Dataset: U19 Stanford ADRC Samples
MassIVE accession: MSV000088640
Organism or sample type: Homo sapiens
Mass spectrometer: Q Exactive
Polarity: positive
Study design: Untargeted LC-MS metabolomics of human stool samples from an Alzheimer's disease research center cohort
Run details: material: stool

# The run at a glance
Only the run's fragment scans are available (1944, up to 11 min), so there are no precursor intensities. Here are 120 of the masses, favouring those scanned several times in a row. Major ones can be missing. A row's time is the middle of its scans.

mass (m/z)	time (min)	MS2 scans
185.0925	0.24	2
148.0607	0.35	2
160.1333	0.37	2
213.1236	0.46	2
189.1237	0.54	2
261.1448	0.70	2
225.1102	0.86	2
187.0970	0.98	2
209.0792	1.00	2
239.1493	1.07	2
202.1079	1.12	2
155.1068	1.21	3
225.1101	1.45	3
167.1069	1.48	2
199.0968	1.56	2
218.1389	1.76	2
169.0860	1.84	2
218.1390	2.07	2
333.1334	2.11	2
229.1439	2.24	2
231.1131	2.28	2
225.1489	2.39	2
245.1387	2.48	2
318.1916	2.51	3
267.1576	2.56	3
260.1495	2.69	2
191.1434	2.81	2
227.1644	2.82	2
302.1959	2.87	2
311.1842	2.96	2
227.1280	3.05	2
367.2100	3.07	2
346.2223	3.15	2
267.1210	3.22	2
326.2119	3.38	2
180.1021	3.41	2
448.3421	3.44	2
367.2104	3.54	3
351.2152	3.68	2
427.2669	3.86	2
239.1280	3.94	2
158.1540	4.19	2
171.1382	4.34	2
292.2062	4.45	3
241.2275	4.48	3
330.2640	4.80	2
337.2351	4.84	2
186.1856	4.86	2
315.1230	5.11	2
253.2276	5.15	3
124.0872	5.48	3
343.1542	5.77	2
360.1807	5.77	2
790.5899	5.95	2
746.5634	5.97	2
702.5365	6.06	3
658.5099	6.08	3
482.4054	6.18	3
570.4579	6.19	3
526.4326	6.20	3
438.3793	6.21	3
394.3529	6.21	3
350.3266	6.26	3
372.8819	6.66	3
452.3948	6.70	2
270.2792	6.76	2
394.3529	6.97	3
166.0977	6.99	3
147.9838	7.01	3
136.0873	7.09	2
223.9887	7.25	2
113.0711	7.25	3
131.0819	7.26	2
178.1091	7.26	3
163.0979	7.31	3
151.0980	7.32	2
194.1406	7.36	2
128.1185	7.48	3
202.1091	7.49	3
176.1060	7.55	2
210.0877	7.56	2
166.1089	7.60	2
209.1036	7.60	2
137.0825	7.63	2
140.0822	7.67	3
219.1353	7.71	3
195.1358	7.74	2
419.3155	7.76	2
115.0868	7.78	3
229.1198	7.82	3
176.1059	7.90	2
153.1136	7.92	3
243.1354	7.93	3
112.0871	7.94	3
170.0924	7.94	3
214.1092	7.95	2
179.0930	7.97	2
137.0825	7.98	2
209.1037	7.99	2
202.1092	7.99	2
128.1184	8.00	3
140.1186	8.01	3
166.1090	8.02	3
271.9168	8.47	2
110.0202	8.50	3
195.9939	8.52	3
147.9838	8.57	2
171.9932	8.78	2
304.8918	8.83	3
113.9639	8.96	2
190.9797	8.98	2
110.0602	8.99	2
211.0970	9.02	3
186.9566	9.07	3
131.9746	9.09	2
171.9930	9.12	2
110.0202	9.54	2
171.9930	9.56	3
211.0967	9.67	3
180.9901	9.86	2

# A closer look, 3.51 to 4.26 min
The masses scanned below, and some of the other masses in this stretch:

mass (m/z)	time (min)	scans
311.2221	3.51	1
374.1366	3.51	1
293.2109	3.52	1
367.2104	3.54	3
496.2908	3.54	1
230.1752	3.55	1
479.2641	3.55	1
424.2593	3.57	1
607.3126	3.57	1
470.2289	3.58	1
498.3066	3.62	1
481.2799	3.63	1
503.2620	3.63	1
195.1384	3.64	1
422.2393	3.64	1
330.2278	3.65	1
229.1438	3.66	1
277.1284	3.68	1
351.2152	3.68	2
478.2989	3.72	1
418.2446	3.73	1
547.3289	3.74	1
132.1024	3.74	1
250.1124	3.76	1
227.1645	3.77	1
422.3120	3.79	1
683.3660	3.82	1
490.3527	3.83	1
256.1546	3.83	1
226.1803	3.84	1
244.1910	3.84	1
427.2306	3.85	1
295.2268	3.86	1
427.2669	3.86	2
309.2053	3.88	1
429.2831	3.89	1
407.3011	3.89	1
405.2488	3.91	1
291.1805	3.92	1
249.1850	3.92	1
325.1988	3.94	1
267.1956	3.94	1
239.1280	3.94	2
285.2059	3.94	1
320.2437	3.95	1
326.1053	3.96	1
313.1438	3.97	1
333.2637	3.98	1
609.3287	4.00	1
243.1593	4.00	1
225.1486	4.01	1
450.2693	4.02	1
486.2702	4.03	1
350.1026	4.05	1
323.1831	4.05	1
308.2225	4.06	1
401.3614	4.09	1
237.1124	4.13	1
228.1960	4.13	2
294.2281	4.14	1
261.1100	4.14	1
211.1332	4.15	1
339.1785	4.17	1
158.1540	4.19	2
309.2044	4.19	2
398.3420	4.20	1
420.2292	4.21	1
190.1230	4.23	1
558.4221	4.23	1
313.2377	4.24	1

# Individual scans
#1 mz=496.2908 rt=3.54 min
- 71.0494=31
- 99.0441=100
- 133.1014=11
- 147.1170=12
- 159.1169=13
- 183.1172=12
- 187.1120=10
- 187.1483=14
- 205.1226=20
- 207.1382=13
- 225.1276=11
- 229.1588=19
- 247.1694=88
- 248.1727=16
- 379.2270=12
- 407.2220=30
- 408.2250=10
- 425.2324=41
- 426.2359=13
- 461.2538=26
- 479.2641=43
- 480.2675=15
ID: Ion C26H42NO8+, likely [M+NH4]+ of C26H38O8; structure open.
Fragment ions: 71.0494 C4H7O+; 99.0441 C5H7O2+; 133.1014 C10H13+; 147.1170 C11H15+; 159.1169 C12H15+; 183.1172 C14H15+; 187.1120 C13H15O+; 187.1483 C14H19+; 205.1226 C13H17O2+; 207.1382 C13H19O2+; 225.1276 C16H17O+; 229.1588 C16H21O+; 247.1694 C16H23O2+; 379.2270 C25H31O3+; 407.2220 C26H31O4+; 425.2324 C26H33O5+; 461.2538 C26H37O7+ (loss of H2O + NH3); 479.2641 C26H39O8+ (loss of NH3)

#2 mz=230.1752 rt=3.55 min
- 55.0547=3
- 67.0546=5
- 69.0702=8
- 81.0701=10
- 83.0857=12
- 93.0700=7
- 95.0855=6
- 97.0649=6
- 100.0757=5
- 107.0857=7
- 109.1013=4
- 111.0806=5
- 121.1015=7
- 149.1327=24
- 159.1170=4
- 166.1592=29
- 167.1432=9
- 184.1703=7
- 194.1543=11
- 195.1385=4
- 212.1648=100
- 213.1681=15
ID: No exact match. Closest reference: Dodecanedioic acid, O=C(O)CCCCCCCCCCC(=O)O ([M+H]+ 231.1591), shifted by -0.9840 (+HN -O). 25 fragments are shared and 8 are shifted. Likely C12H23NO3, observed as [M+H]+. The formula is firmer than the structure.
Fragment ions: 55.0547 C4H7+; 67.0546 C5H7+; 69.0702 C5H9+; 81.0701 C6H9+; 83.0857 C6H11+; 93.0700 C7H9+; 95.0855 C7H11+; 97.0649 C6H9O+; 100.0757 C5H10NO+; 107.0857 C8H11+; 109.1013 C8H13+; 111.0806 C7H11O+; 121.1015 C9H13+; 149.1327 C11H17+; 159.1170 C12H15+; 166.1592 C11H20N+ (loss of CH2O2 + H2O); 167.1432 C11H19O+ (loss of CH5NO2); 184.1703 C11H22NO+ (loss of CH2O2); 194.1543 C12H20NO+ (loss of 2 H2O); 195.1385 C12H19O2+ (loss of H2O + NH3); 212.1648 C12H22NO2+ (loss of H2O)

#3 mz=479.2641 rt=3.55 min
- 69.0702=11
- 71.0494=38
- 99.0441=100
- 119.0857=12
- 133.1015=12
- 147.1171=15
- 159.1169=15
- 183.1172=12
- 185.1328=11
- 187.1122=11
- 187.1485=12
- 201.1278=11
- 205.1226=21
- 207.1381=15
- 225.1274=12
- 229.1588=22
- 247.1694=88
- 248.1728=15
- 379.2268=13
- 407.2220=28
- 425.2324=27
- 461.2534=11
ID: Comes out with scan 1, and together they fit one molecule, C26H38O8, as [M+NH4]+ there and [M+H]+ here. That would make the ion C26H39O8+.
Fragment ions: 69.0702 C5H9+; 71.0494 C4H7O+; 99.0441 C5H7O2+; 119.0857 C9H11+; 133.1015 C10H13+; 147.1171 C11H15+; 159.1169 C12H15+; 183.1172 C14H15+; 185.1328 C14H17+; 187.1122 C13H15O+; 187.1485 C14H19+; 201.1278 C14H17O+; 205.1226 C13H17O2+; 207.1381 C13H19O2+; 225.1274 C16H17O+; 229.1588 C16H21O+; 247.1694 C16H23O2+; 379.2268 C25H31O3+; 407.2220 C26H31O4+; 425.2324 C26H33O5+ (loss of 3 H2O); 461.2534 C26H37O7+ (loss of H2O)

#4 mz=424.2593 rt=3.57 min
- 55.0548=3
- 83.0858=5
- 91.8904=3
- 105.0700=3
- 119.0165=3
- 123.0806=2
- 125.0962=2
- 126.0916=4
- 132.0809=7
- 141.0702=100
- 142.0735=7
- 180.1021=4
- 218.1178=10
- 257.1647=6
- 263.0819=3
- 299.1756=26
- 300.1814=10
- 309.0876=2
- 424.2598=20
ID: Candidate ion formulas, none certain: C25H34N3O3+ 0.37. Fragments with one fitting formula: 141.0702 C11H9+, 132.0809 C9H10N+.

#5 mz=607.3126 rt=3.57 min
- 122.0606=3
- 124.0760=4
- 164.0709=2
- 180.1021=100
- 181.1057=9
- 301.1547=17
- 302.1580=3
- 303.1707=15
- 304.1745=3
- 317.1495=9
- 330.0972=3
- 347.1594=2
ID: Ion C33H43N4O7+, likely [M+H]+ of C33H42N4O7; structure open. Likely class: Tetrapyrroles and derivatives.
Fragment ions: 124.0760 C7H10NO+; 180.1021 C10H14NO2+; 301.1547 C17H21N2O3+; 303.1707 C17H23N2O3+; 317.1495 C17H21N2O4+

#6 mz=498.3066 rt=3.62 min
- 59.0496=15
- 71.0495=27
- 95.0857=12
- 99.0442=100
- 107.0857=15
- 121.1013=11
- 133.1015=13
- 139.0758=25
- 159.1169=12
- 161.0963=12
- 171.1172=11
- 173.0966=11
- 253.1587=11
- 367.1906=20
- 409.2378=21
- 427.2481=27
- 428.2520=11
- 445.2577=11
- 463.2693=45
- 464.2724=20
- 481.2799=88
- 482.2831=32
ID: Ion C26H44NO8+, likely [M+NH4]+ of C26H40O8; structure open.
Fragment ions: 59.0496 C3H7O+; 71.0495 C4H7O+; 95.0857 C7H11+; 99.0442 C5H7O2+; 107.0857 C8H11+; 121.1013 C9H13+; 133.1015 C10H13+; 139.0758 C8H11O2+; 159.1169 C12H15+; 161.0963 C11H13O+; 171.1172 C13H15+; 173.0966 C12H13O+; 253.1587 C18H21O+; 367.1906 C23H27O4+; 409.2378 C26H33O4+; 427.2481 C26H35O5+; 445.2577 C26H37O6+ (loss of 2 H2O + NH3); 463.2693 C26H39O7+ (loss of H2O + NH3); 481.2799 C26H41O8+ (loss of NH3)

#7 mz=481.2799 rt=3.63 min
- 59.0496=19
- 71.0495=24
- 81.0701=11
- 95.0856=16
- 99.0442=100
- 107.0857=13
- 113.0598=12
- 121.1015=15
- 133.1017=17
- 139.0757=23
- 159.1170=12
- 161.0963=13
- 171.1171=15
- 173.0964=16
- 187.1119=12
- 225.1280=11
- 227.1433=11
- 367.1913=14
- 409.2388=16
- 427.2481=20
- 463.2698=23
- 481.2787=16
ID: Elutes with scan 6, and the two masses fit one molecule, C26H40O8, as [M+NH4]+ there and [M+H]+ here. So this ion is probably C26H41O8+.
Fragment ions: 59.0496 C3H7O+; 71.0495 C4H7O+; 81.0701 C6H9+; 95.0856 C7H11+; 99.0442 C5H7O2+; 107.0857 C8H11+; 113.0598 C6H9O2+; 121.1015 C9H13+; 133.1017 C10H13+; 139.0757 C8H11O2+; 159.1170 C12H15+; 161.0963 C11H13O+; 171.1171 C13H15+; 173.0964 C12H13O+; 187.1119 C13H15O+; 225.1280 C16H17O+; 227.1433 C16H19O+; 367.1913 C23H27O4+; 409.2388 C26H33O4+; 427.2481 C26H35O5+ (loss of 3 H2O); 463.2698 C26H39O7+ (loss of H2O); 481.2787 precursor

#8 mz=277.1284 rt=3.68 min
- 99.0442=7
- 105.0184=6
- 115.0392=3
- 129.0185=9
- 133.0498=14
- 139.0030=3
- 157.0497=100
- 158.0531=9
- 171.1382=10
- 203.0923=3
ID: Level 2: Triethyl citrate | C12H20O7 | [M+H]+ | CCOC(=O)CC(O)(CC(=O)OCC)C(=O)OCC.
Fragment ions: 105.0184 C3H5O4+; 115.0392 C5H7O3+; 129.0185 C5H5O4+; 133.0498 C5H9O4+; 157.0497 C7H9O4+; 203.0923 C9H15O5+ (loss of C3H6O2)

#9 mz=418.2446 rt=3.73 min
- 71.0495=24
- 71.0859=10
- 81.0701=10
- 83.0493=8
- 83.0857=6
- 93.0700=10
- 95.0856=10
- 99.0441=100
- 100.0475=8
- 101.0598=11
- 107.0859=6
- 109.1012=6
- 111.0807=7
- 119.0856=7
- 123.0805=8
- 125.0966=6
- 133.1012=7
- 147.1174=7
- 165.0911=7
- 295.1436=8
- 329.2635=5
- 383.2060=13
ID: Ion C20H36NO8+, likely [M+NH4]+ of C20H32O8; structure open.
Fragment ions: 71.0495 C4H7O+; 71.0859 C5H11+; 81.0701 C6H9+; 83.0493 C5H7O+; 83.0857 C6H11+; 93.0700 C7H9+; 95.0856 C7H11+; 99.0441 C5H7O2+; 101.0598 C5H9O2+; 107.0859 C8H11+; 109.1012 C8H13+; 111.0807 C7H11O+; 119.0856 C9H11+; 123.0805 C8H11O+; 125.0966 C8H13O+; 133.1012 C10H13+; 147.1174 C11H15+; 165.0911 C10H13O2+; 383.2060 C20H31O7+ (loss of H2O + NH3)

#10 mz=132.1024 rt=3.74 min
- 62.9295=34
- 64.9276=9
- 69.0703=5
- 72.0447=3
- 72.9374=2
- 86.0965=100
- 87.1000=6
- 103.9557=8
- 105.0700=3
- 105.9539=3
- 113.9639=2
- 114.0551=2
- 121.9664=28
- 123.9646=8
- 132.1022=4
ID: Ion C6H14NO2+, likely [M+H]+ of C6H13NO2; structure open. Likely class: Carboxylic acids and derivatives.
Chance of each structure for C6H13NO2 [M+H]+: Leucine, CC(C)CC(N)C(=O)O (0.34); Isoleucine, CCC(C)C(N)C(=O)O (0.13); none of these (0.53)
Fragment ions: 69.0703 C5H9+ (loss of CH5NO2); 86.0965 C5H12N+ (loss of CH2O2); 132.1022 precursor

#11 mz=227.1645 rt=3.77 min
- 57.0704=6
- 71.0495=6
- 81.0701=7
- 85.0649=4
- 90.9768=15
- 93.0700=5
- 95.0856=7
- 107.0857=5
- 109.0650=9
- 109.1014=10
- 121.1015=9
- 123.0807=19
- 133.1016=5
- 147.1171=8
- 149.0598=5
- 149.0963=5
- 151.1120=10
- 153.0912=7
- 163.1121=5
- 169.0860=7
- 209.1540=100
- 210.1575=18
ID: The ion is C13H23O3+.
Fragment ions: 57.0704 C4H9+; 71.0495 C4H7O+; 81.0701 C6H9+; 85.0649 C5H9O+; 93.0700 C7H9+; 95.0856 C7H11+; 107.0857 C8H11+; 109.0650 C7H9O+; 109.1014 C8H13+; 121.1015 C9H13+; 123.0807 C8H11O+; 133.1016 C10H13+; 147.1171 C11H15+; 149.0963 C10H13O+; 151.1120 C10H15O+ (loss of C3H8O2); 153.0912 C9H13O2+ (loss of C4H10O); 163.1121 C11H15O+; 169.0860 C9H13O3+ (loss of C4H10); 209.1540 C13H21O2+ (loss of H2O)

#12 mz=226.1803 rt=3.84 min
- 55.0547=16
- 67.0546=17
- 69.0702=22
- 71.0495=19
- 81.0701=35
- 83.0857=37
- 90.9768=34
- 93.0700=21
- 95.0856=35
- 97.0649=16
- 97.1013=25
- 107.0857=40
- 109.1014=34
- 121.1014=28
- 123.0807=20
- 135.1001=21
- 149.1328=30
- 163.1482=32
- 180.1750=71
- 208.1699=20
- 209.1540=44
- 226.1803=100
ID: The ion is C13H24NO2+.
Fragment ions: 55.0547 C4H7+; 67.0546 C5H7+; 69.0702 C5H9+; 71.0495 C4H7O+; 81.0701 C6H9+; 83.0857 C6H11+; 93.0700 C7H9+; 95.0856 C7H11+; 97.0649 C6H9O+; 97.1013 C7H13+; 107.0857 C8H11+; 109.1014 C8H13+; 121.1014 C9H13+; 123.0807 C8H11O+; 149.1328 C11H17+ (loss of C2H7NO2); 163.1482 C12H19+ (loss of CH5NO2); 180.1750 C12H22N+ (loss of CH2O2); 208.1699 C13H22NO+ (loss of H2O); 209.1540 C13H21O2+ (loss of NH3); 226.1803 precursor

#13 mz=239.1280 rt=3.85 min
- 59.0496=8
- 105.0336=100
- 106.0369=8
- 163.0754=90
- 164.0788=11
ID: Ion C13H19O4+, likely [M+H]+ of C13H18O4; structure open. Likely class: Benzene and substituted derivatives.
Fragment ions: 59.0496 C3H7O+; 105.0336 C7H5O+; 163.0754 C10H11O2+ (loss of C3H8O2)

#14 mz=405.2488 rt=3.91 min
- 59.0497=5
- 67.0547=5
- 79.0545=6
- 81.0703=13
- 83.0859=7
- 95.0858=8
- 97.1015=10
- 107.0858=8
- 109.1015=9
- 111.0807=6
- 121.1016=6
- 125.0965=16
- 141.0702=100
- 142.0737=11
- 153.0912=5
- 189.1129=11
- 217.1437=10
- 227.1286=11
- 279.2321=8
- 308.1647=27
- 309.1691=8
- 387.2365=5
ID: Best ion formula, uncertain: C20H37O8+.
Fragment ions: 59.0497 C3H7O+; 67.0547 C5H7+; 79.0545 C6H7+; 81.0703 C6H9+; 83.0859 C6H11+; 95.0858 C7H11+; 97.1015 C7H13+; 107.0858 C8H11+; 109.1015 C8H13+; 111.0807 C7H11O+; 121.1016 C9H13+; 125.0965 C8H13O+; 141.0702 C11H9+; 153.0912 C9H13O2+; 189.1129 C9H17O4+; 217.1437 C11H21O4+; 227.1286 C12H19O4+; 279.2321 C18H31O2+

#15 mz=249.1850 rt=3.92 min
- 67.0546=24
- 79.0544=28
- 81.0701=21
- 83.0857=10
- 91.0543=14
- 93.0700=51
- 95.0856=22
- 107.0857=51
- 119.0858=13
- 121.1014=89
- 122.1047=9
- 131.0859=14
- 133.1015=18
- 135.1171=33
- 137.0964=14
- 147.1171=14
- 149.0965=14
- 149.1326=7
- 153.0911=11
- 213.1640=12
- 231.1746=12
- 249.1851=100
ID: The ion is C16H25O2+.
Fragment ions: 67.0546 C5H7+; 79.0544 C6H7+; 81.0701 C6H9+; 83.0857 C6H11+; 91.0543 C7H7+; 93.0700 C7H9+; 95.0856 C7H11+; 107.0857 C8H11+; 119.0858 C9H11+; 121.1014 C9H13+; 131.0859 C10H11+; 133.1015 C10H13+; 135.1171 C10H15+; 137.0964 C9H13O+; 147.1171 C11H15+; 149.0965 C10H13O+; 149.1326 C11H17+; 153.0911 C9H13O2+ (loss of C7H12); 213.1640 C16H21+ (loss of 2 H2O); 231.1746 C16H23O+ (loss of H2O); 249.1851 precursor

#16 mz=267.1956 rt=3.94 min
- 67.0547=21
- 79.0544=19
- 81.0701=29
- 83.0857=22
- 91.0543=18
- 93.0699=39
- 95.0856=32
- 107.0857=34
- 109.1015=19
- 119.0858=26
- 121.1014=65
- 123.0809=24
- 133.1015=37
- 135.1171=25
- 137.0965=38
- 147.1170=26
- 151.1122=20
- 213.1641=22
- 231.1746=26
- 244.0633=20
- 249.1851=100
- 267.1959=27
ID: The ion is C16H27O3+.
Fragment ions: 67.0547 C5H7+; 79.0544 C6H7+; 81.0701 C6H9+; 83.0857 C6H11+; 91.0543 C7H7+; 93.0699 C7H9+; 95.0856 C7H11+; 107.0857 C8H11+; 109.1015 C8H13+; 119.0858 C9H11+; 121.1014 C9H13+; 123.0809 C8H11O+; 133.1015 C10H13+; 135.1171 C10H15+; 137.0965 C9H13O+; 147.1170 C11H15+; 151.1122 C10H15O+; 213.1641 C16H21+ (loss of 3 H2O); 231.1746 C16H23O+ (loss of 2 H2O); 249.1851 C16H25O2+ (loss of H2O); 267.1959 precursor

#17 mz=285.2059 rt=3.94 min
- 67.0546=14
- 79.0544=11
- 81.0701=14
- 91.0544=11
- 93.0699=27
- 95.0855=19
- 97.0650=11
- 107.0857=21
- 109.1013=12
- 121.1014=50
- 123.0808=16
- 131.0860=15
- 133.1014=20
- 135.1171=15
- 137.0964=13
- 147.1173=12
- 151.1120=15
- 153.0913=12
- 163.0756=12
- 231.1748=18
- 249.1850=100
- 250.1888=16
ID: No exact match. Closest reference: FA 18:2;O3 ([M+H-H2O]+ 311.2217), shifted by -26.0157 (-C2H2). 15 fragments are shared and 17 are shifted. Ion formula C16H29O4+. The link is tentative.
Fragment ions: 67.0546 C5H7+; 79.0544 C6H7+; 81.0701 C6H9+; 91.0544 C7H7+; 93.0699 C7H9+; 95.0855 C7H11+; 97.0650 C6H9O+; 107.0857 C8H11+; 109.1013 C8H13+; 121.1014 C9H13+; 123.0808 C8H11O+; 131.0860 C10H11+; 133.1014 C10H13+; 135.1171 C10H15+; 137.0964 C9H13O+; 147.1173 C11H15+; 151.1120 C10H15O+; 231.1748 C16H23O+ (loss of 3 H2O); 249.1850 C16H25O2+ (loss of 2 H2O)

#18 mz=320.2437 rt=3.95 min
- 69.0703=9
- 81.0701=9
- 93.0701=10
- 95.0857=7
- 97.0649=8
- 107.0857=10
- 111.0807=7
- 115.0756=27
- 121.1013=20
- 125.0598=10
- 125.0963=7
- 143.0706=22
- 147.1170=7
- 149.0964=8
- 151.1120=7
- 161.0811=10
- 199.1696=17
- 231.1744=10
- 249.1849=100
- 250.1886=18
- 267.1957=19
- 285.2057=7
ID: Ion C16H34NO5+, likely [M+NH4]+ of C16H30O5; structure open.
Fragment ions: 69.0703 C5H9+; 81.0701 C6H9+; 93.0701 C7H9+; 95.0857 C7H11+; 97.0649 C6H9O+; 107.0857 C8H11+; 111.0807 C7H11O+; 115.0756 C6H11O2+; 121.1013 C9H13+; 125.0598 C7H9O2+; 125.0963 C8H13O+; 143.0706 C7H11O3+; 147.1170 C11H15+; 149.0964 C10H13O+; 151.1120 C10H15O+; 161.0811 C7H13O4+; 199.1696 C12H23O2+; 231.1744 C16H23O+; 249.1849 C16H25O2+; 267.1957 C16H27O3+ (loss of 2 H2O + NH3); 285.2057 C16H29O4+ (loss of H2O + NH3)

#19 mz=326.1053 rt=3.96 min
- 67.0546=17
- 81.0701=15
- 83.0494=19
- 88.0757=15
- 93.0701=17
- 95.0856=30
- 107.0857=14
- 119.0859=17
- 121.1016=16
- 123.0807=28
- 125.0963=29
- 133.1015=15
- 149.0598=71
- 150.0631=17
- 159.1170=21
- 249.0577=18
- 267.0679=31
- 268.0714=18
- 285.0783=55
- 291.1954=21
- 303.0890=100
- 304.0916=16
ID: Fragments with one fitting formula: 159.1170 C12H15+, 133.1015 C10H13+, 125.0963 C8H13O+, 123.0807 C8H11O+, 121.1016 C9H13+, 119.0859 C9H11+, 107.0857 C8H11+, 95.0856 C7H11+, 93.0701 C7H9+, 88.0757 C4H10NO+, 83.0494 C5H7O+, 81.0701 C6H9+, 67.0546 C5H7+.

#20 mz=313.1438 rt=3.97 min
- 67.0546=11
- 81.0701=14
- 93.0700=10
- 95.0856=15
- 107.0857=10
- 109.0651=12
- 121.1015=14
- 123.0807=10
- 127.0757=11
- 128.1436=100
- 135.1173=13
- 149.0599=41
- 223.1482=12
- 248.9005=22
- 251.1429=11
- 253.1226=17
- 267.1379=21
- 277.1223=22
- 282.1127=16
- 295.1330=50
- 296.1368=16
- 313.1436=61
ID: The ion is C19H21O4+.
Fragment ions: 67.0546 C5H7+; 81.0701 C6H9+; 93.0700 C7H9+; 95.0856 C7H11+; 107.0857 C8H11+; 109.0651 C7H9O+; 121.1015 C9H13+; 123.0807 C8H11O+; 127.0757 C7H11O2+; 135.1173 C10H15+; 149.0599 C9H9O2+; 223.1482 C17H19+ (loss of C2H2O4); 251.1429 C18H19O+ (loss of CH2O3); 253.1226 C17H17O2+ (loss of C2H4O2); 267.1379 C18H19O2+ (loss of CH2O2); 277.1223 C19H17O2+ (loss of 2 H2O); 295.1330 C19H19O3+ (loss of H2O); 313.1436 precursor

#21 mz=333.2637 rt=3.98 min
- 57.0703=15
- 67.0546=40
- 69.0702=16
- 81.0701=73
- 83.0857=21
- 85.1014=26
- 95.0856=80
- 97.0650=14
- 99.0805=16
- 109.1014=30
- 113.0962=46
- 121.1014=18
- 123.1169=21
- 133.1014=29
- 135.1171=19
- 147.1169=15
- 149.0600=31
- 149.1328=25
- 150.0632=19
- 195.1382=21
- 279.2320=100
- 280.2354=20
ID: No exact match. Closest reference: FA 18:1;O2 ([M+H]+ 315.2530), shifted by +18.0106 (+H2O). (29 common, 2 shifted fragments) Ion formula C18H37O5+. Reads as water added: a hydrated form, or a less dehydrated ion of the same compound. The formula is firmer than the structure.
Fragment ions: 57.0703 C4H9+; 67.0546 C5H7+; 69.0702 C5H9+; 81.0701 C6H9+; 83.0857 C6H11+; 85.1014 C6H13+; 95.0856 C7H11+; 97.0650 C6H9O+; 99.0805 C6H11O+; 109.1014 C8H13+; 113.0962 C7H13O+; 121.1014 C9H13+; 123.1169 C9H15+; 133.1014 C10H13+; 135.1171 C10H15+; 147.1169 C11H15+; 149.1328 C11H17+; 279.2320 C18H31O2+ (loss of 3 H2O)

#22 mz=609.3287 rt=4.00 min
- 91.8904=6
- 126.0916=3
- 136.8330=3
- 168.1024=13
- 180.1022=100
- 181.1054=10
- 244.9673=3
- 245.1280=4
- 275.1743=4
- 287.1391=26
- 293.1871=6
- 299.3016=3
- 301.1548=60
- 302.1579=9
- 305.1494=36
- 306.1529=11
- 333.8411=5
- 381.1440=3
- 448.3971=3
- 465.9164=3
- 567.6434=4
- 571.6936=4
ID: Ion C33H45N4O7+, likely [M+H]+ of C33H44N4O7; structure open. Likely class: Tetrapyrroles and derivatives.
Fragment ions: 168.1024 C9H14NO2+; 180.1022 C10H14NO2+; 245.1280 C14H17N2O2+; 287.1391 C16H19N2O3+; 293.1871 C16H25N2O3+; 301.1548 C17H21N2O3+; 305.1494 C16H21N2O4+

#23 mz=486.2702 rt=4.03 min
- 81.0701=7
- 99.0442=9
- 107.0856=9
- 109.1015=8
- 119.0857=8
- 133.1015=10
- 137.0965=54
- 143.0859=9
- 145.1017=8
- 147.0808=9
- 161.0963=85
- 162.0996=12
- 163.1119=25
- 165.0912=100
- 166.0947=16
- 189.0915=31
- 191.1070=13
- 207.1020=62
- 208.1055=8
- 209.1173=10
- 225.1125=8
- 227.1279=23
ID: Ion C24H40NO9+, likely [M+NH4]+ of C24H36O9; structure open.
Fragment ions: 81.0701 C6H9+; 99.0442 C5H7O2+; 107.0856 C8H11+; 109.1015 C8H13+; 119.0857 C9H11+; 133.1015 C10H13+; 137.0965 C9H13O+; 143.0859 C11H11+; 145.1017 C11H13+; 147.0808 C10H11O+; 161.0963 C11H13O+; 163.1119 C11H15O+; 165.0912 C10H13O2+; 189.0915 C12H13O2+; 191.1070 C12H15O2+; 207.1020 C12H15O3+; 209.1173 C12H17O3+; 225.1125 C12H17O4+; 227.1279 C12H19O4+

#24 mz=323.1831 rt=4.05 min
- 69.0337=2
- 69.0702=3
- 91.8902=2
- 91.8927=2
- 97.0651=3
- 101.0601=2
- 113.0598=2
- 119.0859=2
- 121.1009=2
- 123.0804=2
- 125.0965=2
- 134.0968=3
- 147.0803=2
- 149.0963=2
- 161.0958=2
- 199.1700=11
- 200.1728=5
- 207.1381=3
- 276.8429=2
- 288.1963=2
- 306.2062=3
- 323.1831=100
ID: Ion C16H28NaO5+, likely [M+Na]+ of C16H28O5; structure open. Another ion of the same compound would help confirm this.
Fragment ions: 69.0337 C4H5O+; 69.0702 C5H9+; 97.0651 C6H9O+; 101.0601 C5H9O2+; 113.0598 C6H9O2+; 119.0859 C9H11+; 121.1009 C9H13+; 123.0804 C8H11O+; 125.0965 C8H13O+; 147.0803 C10H11O+; 149.0963 C10H13O+; 161.0958 C11H13O+; 199.1700 C12H23O2+; 207.1381 C13H19O2+; 323.1831 precursor

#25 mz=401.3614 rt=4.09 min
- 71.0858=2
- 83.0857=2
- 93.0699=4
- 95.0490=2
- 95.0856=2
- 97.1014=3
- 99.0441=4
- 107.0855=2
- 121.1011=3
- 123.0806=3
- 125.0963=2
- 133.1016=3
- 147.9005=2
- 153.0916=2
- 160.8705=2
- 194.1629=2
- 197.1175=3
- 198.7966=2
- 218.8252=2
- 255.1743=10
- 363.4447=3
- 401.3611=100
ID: Fragments with one fitting formula: 153.0916 C9H13O2+, 133.1016 C10H13+, 125.0963 C8H13O+, 123.0806 C8H11O+, 121.1011 C9H13+, 107.0855 C8H11+, 99.0441 C5H7O2+, 97.1014 C7H13+, 95.0856 C7H11+, 95.0490 C6H7O+, 93.0699 C7H9+, 83.0857 C6H11+, 71.0858 C5H11+.

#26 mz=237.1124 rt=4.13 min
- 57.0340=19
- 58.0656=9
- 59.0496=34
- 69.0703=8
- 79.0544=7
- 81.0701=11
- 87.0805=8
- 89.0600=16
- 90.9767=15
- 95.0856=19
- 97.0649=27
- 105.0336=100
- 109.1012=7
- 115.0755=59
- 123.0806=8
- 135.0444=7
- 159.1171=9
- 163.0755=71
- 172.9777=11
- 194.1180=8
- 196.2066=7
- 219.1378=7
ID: Ion C13H17O4+, likely [M+H]+ of C13H16O4; structure open. Likely class: Benzene and substituted derivatives.
Fragment ions: 57.0340 C3H5O+; 59.0496 C3H7O+; 69.0703 C5H9+; 79.0544 C6H7+; 81.0701 C6H9+; 87.0805 C5H11O+; 89.0600 C4H9O2+; 95.0856 C7H11+; 97.0649 C6H9O+; 105.0336 C7H5O+; 109.1012 C8H13+; 115.0755 C6H11O2+; 123.0806 C8H11O+; 135.0444 C8H7O2+; 159.1171 C12H15+ (loss of CH2O4); 163.0755 C10H11O2+ (loss of C3H6O2)

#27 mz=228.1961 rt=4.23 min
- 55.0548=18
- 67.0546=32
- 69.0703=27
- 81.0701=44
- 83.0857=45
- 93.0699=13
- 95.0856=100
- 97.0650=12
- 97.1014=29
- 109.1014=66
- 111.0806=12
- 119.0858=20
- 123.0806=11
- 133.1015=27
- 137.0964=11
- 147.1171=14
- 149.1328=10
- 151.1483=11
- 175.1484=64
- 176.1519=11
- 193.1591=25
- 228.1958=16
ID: The ion is C13H26NO2+. Likely class: Fatty Acyls.
Fragment ions: 55.0548 C4H7+; 67.0546 C5H7+; 69.0703 C5H9+; 81.0701 C6H9+; 83.0857 C6H11+; 93.0699 C7H9+; 95.0856 C7H11+; 97.0650 C6H9O+; 97.1014 C7H13+; 109.1014 C8H13+; 111.0806 C7H11O+; 119.0858 C9H11+; 123.0806 C8H11O+; 133.1015 C10H13+; 147.1171 C11H15+; 149.1328 C11H17+; 151.1483 C11H19+ (loss of C2H7NO2); 175.1484 C13H19+ (loss of 2 H2O + NH3); 193.1591 C13H21O+ (loss of H2O + NH3); 228.1958 precursor

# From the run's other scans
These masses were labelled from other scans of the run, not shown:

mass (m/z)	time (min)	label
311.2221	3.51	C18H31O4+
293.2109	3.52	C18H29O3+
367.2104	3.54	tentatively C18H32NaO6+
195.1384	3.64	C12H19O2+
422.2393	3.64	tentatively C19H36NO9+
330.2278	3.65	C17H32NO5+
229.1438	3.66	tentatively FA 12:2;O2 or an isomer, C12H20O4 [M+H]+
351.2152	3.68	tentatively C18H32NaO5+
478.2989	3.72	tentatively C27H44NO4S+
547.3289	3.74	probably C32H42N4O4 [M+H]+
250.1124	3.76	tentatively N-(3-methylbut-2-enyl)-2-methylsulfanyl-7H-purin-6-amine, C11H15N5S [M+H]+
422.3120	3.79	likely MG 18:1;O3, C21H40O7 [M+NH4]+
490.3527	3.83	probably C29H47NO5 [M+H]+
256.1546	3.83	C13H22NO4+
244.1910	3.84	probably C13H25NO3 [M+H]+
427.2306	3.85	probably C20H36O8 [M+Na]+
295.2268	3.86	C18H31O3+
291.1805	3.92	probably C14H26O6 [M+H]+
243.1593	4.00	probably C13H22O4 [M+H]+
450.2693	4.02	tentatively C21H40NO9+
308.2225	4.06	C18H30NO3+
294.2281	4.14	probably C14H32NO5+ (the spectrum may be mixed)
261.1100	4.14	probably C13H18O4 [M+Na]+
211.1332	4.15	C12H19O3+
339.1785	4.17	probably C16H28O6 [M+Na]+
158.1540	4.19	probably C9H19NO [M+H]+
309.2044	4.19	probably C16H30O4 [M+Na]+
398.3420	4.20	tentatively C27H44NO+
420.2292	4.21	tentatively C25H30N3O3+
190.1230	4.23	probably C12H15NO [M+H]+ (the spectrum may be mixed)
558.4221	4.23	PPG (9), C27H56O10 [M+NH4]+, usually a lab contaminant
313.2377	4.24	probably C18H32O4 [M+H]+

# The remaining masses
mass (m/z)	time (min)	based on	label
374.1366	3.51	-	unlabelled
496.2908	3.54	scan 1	probably C26H38O8 [M+NH4]+
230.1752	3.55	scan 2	probably C12H23NO3 [M+H]+
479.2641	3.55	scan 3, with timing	probably [M+H]+ of the molecule that gives 496.2908 (C26H38O8)
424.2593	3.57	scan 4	unlabelled
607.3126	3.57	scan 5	probably C33H42N4O7 [M+H]+
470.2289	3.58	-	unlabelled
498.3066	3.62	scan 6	probably C26H40O8 [M+NH4]+
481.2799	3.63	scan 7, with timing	probably [M+H]+ of the molecule that gives 498.3066 (C26H40O8)
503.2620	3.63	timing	probably [M+Na]+ of the molecule that gives 498.3066 (C26H40O8)
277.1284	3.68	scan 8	putatively Triethyl citrate, C12H20O7 [M+H]+, usually a lab contaminant
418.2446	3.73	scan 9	probably C20H32O8 [M+NH4]+
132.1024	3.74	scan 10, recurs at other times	probably C6H13NO2 [M+H]+ (perhaps background, or a peak's tail)
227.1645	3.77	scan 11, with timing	probably [M+H-NH3]+ of the molecule that gives 244.1910 (C13H25NO3)
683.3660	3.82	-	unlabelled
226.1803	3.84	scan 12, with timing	probably [M+H-H2O]+ of the molecule that gives 244.1910 (C13H25NO3)
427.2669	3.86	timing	probably [M+Na]+ of the molecule that gives 422.3120 (likely MG 18:1;O3)
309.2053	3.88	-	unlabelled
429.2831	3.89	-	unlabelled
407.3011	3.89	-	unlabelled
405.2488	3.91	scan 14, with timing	probably [M+H]+ of the molecule that gives 427.2306 (C20H36O8)
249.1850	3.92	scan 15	C16H25O2+
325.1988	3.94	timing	probably [M+Na]+ of the molecule that gives 320.2437 (C16H30O5)
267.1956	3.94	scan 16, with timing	probably [M+H-2H2O]+ of the molecule that gives 320.2437 (C16H30O5)
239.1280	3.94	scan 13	probably C13H18O4 [M+H]+
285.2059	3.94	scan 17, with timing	probably [M+H-H2O]+ of the molecule that gives 320.2437 (C16H30O5)
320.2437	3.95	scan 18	probably C16H30O5 [M+NH4]+
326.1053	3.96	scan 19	unlabelled
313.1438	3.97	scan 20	C19H21O4+
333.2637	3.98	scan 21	C18H37O5+
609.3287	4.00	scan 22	probably C33H44N4O7 [M+H]+
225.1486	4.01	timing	probably [M+H-H2O]+ of the molecule that gives 243.1593 (C13H22O4)
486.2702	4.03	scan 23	probably C24H36O9 [M+NH4]+
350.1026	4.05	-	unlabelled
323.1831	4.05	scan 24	probably C16H28O5 [M+Na]+
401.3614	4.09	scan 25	unlabelled
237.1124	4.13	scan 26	probably C13H16O4 [M+H]+
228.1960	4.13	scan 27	C13H26NO2+

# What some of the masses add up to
- At 3.54 min, 2 masses probably come from one molecule, C26H38O8: 496.2908 [M+NH4]+ and 479.2641 [M+H]+.
- At 3.62 min, 3 masses probably come from one molecule, C26H40O8: 498.3066 [M+NH4]+, 481.2799 [M+H]+ and 503.2620 [M+Na]+.
- At 3.79 min, 2 masses probably come from one molecule, likely MG 18:1;O3 (C21H40O7): 422.3120 [M+NH4]+ and 427.2669 [M+Na]+.
- At 3.84 min, 3 masses probably come from one molecule, C13H25NO3: 244.1910 [M+H]+, 226.1803 [M+H-H2O]+ and 227.1645 [M+H-NH3]+.
- At 3.85 min, 2 masses probably come from one molecule, C20H36O8: 427.2306 [M+Na]+ and 405.2488 [M+H]+.
- At 3.95 min, 4 masses probably come from one molecule, C16H30O5: 320.2437 [M+NH4]+, 325.1988 [M+Na]+, 285.2059 [M+H-H2O]+ and 267.1956 [M+H-2H2O]+.
- At 4.00 min, 2 masses probably come from one molecule, C13H22O4: 243.1593 [M+H]+ and 225.1486 [M+H-H2O]+.